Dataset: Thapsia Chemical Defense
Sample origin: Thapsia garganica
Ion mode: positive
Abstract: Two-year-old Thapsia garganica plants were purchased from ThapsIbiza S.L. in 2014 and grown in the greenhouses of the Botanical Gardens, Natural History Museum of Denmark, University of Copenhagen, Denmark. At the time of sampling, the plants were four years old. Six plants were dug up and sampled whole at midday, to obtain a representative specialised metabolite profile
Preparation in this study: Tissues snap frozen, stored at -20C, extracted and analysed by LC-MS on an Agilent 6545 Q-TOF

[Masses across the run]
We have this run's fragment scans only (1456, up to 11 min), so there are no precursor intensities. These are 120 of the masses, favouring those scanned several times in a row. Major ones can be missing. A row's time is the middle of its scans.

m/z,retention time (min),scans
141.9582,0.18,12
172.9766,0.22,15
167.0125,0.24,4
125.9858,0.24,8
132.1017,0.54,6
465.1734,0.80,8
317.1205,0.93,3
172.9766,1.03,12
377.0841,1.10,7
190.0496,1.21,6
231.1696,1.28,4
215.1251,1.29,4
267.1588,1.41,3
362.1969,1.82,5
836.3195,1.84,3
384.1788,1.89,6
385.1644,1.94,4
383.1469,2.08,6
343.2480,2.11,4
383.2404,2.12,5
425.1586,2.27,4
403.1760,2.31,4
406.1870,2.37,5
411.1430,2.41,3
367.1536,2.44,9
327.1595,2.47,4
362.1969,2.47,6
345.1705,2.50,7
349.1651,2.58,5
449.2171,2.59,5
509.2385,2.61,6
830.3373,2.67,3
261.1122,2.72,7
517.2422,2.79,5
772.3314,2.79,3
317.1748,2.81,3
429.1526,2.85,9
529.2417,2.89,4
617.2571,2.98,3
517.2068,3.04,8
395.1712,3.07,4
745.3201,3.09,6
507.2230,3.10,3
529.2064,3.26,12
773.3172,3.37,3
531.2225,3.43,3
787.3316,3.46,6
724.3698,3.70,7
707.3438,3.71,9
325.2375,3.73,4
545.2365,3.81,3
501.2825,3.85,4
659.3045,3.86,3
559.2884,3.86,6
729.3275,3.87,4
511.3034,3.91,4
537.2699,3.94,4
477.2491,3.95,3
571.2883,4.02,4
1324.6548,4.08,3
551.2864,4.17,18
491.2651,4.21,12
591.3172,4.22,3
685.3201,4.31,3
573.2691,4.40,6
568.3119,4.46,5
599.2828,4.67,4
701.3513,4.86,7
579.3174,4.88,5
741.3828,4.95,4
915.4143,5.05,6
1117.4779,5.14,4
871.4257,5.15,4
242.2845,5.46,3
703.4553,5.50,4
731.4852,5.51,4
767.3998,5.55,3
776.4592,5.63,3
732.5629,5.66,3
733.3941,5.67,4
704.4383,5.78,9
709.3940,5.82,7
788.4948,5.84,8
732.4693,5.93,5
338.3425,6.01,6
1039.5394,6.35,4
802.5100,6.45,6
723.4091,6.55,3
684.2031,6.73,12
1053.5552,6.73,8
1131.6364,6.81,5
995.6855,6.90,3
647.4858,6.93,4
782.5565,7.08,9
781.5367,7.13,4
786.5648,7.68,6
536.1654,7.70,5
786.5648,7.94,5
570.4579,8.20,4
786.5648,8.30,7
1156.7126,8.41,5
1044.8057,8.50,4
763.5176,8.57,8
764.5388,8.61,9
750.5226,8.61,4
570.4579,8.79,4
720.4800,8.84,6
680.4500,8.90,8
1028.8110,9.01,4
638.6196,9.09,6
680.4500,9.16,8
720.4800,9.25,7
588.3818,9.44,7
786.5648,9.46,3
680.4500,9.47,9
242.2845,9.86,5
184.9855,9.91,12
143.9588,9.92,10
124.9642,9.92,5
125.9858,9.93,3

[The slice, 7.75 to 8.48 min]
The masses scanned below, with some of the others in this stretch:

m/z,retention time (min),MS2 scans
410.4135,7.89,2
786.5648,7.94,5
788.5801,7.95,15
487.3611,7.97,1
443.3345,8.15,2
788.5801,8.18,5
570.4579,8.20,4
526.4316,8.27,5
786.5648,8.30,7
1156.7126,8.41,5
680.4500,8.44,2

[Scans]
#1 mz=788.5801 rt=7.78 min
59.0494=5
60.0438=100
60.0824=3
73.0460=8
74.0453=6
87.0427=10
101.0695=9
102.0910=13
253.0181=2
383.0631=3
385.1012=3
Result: Fragments with one fitting formula: 101.0695 C4H9N2O+, 87.0427 C4H7O2+, 60.0438 C2H6NO+.

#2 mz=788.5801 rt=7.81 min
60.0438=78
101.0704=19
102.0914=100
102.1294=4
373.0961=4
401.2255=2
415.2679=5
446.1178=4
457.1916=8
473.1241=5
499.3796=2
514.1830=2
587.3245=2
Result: Fragments with one fitting formula: 101.0704 C4H9N2O+, 60.0438 C2H6NO+.

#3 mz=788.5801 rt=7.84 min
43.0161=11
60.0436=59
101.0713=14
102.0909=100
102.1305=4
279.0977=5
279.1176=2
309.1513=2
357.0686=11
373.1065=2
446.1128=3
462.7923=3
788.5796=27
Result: Fragments with one fitting formula: 101.0713 C4H9N2O+, 60.0436 C2H6NO+.

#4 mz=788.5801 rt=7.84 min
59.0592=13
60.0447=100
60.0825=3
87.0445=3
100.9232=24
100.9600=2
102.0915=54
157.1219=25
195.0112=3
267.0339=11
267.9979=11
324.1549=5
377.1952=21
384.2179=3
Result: Fragments with one fitting formula: 102.0915 C5H12NO+, 60.0447 C2H6NO+, 59.0592 C2H7N2+.

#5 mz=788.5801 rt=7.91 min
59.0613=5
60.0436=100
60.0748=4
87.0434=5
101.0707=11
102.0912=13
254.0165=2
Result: Fragments with one fitting formula: 101.0707 C4H9N2O+, 87.0434 C4H7O2+, 60.0436 C2H6NO+.

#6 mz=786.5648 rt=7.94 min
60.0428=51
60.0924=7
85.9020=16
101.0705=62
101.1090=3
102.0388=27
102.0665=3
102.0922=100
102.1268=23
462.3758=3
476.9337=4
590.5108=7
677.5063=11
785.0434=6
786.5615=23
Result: Tentative composition C43H81NO9P+. This scan alone may not settle the call.

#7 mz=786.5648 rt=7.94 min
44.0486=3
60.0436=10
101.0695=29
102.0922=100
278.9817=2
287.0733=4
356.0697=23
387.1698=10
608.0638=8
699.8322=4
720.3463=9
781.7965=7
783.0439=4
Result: Tentative composition C43H81NO9P+. This scan alone may not settle the call.

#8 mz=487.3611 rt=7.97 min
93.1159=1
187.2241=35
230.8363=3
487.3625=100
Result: Tentative composition C25H52NaO7+. This scan alone may not settle the call.

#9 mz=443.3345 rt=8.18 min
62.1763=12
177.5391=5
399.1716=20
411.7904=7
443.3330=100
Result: Tentative composition C23H48NaO6+. This scan alone may not settle the call.

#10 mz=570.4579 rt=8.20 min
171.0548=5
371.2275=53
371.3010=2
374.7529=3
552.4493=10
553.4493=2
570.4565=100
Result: C29H64NO9+; most likely C29H60O9 as [M+NH4]+. No structure assigned. This scan alone may not settle the call.
Fragment ions:
  371.2275 C16H35O9+ loss of C13H29N
  570.4565 C29H64NO9+ precursor
Structure candidates for C29H60O9 [M+NH4]+, most likely first:
  CCCCCCCCCCCC(C)OCCOCCOCCOCCOCCOCCOCCOCCO (0.23)
  CCCCCCCCCCCCCOCCOCCOCCOCCOCCOCCOCCOCCO (0.13)
  CCCCCCCCCCC(CC)OCCOCCOCCOCCOCCOCCOCCOCCO (in silico) (0.03)
  CCCCCCC(CCCCCC)OCCOCCOCCOCCOCCOCCOCCOCCO (in silico) (0.03)
  not listed (0.58)

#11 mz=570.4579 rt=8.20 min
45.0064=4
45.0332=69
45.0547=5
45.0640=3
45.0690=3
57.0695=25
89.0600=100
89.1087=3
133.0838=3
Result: C29H64NO9+; most likely C29H60O9 as [M+NH4]+. No structure assigned. Class: Organooxygen compounds. This scan alone may not settle the call.
Fragment ions:
  45.0332 C2H5O+
  57.0695 C4H9+
  89.0600 C4H9O2+
Structure candidates for C29H60O9 [M+NH4]+, most likely first:
  CCCCCCCCCCCC(C)OCCOCCOCCOCCOCCOCCOCCOCCO (0.23)
  CCCCCCCCCCCCCOCCOCCOCCOCCOCCOCCOCCOCCO (0.13)
  CCCCCCCCCCC(CC)OCCOCCOCCOCCOCCOCCOCCOCCO (in silico) (0.03)
  CCCCCCC(CCCCCC)OCCOCCOCCOCCOCCOCCOCCOCCO (in silico) (0.03)
  not listed (0.58)

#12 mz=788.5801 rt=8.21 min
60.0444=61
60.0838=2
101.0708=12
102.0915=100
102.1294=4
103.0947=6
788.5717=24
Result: Fragments with one fitting formula: 101.0708 C4H9N2O+, 60.0444 C2H6NO+.

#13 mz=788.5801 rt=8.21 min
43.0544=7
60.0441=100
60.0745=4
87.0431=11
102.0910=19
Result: Fragments with one fitting formula: 87.0431 C4H7O2+, 60.0441 C2H6NO+, 43.0544 C3H7+.

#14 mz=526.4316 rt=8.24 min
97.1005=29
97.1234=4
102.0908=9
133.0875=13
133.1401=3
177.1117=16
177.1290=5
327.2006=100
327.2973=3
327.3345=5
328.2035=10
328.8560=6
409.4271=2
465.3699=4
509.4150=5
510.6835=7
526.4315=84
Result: C27H60NO8+; most likely C27H56O8 as [M+NH4]+. No structure assigned. This scan alone may not settle the call.
Fragment ions:
  97.1005 C7H13+
  327.2006 C14H31O8+ loss of C13H29N
  526.4315 C27H60NO8+ precursor
Structure candidates for C27H56O8 [M+NH4]+, most likely first:
  CCCCCCCCCCCCCOCCOCCOCCOCCOCCOCCOCCO (0.07)
  CCCCCCCCCCCC(C)OCCOCCOCCOCCOCCOCCOCCO (in silico) (0.05)
  not listed (0.88)

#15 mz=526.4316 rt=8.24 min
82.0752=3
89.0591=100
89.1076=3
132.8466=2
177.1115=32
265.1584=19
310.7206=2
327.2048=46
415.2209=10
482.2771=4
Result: Tentative composition C27H60NO8+.
Structure candidates for C27H56O8 [M+NH4]+, most likely first:
  CCCCCCCCCCCCCOCCOCCOCCOCCOCCOCCOCCO (0.20)
  not listed (0.80)

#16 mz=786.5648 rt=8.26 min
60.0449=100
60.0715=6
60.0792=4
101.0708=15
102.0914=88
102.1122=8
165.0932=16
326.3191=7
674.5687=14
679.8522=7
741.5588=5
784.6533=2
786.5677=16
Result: Tentative composition C43H81NO9P+. This scan alone may not settle the call.
Fragment ions:
  674.5687 C42H76NO5+ loss of CH5O4P
  786.5677 C43H81NO9P+ precursor

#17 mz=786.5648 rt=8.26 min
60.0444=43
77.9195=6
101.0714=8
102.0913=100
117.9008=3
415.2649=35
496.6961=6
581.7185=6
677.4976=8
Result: Tentative composition C43H81NO9P+. This scan alone may not settle the call.

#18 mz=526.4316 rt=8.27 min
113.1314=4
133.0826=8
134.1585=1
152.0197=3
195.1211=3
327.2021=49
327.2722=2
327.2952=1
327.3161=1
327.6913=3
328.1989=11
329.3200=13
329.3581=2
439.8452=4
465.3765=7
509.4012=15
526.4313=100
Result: C27H60NO8+; most likely C27H56O8 as [M+NH4]+. No structure assigned.
Fragment ions:
  113.1314 C8H17+
  195.1211 C8H19O5+
  327.2021 C14H31O8+ loss of C13H29N
  465.3765 C25H53O7+ loss of C2H7NO
  509.4012 C27H57O8+ loss of NH3
  526.4313 C27H60NO8+ precursor
Structure candidates for C27H56O8 [M+NH4]+, most likely first:
  CCCCCCCCCCCC(C)OCCOCCOCCOCCOCCOCCOCCO (in silico) (0.09)
  CCCCCCCC(CCCCC)OCCOCCOCCOCCOCCOCCOCCO (0.05)
  CCCCCCCCC(CCCC)OCCOCCOCCOCCOCCOCCOCCO (0.03)
  CCCCCCC(CCCCCC)OCCOCCOCCOCCOCCOCCOCCO (in silico) (0.03)
  not listed (0.80)

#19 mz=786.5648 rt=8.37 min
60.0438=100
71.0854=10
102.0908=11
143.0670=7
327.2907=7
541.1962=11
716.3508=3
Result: Tentative composition C43H81NO9P+. This scan alone may not settle the call.
Fragment ions:
  71.0854 C5H11+

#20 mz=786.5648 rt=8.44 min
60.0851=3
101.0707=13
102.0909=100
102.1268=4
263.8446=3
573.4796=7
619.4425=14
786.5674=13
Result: Tentative composition C43H81NO9P+. This scan alone may not settle the call.

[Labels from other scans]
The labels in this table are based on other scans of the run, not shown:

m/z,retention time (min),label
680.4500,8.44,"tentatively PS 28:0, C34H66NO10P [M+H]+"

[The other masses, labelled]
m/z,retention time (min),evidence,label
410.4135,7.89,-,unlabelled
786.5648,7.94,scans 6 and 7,tentatively C43H81NO9P+
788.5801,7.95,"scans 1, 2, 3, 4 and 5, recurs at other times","unlabelled (perhaps background, or a peak's tail)"
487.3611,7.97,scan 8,tentatively C25H52NaO7+
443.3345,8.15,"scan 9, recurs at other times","tentatively C23H48NaO6+ (perhaps background, or a peak's tail)"
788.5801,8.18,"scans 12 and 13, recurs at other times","unlabelled (perhaps background, or a peak's tail)"
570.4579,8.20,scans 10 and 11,probably C29H60O9 [M+NH4]+
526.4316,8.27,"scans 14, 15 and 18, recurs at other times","probably C27H56O8 [M+NH4]+ (perhaps background, or a peak's tail)"
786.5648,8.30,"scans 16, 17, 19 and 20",tentatively C43H81NO9P+
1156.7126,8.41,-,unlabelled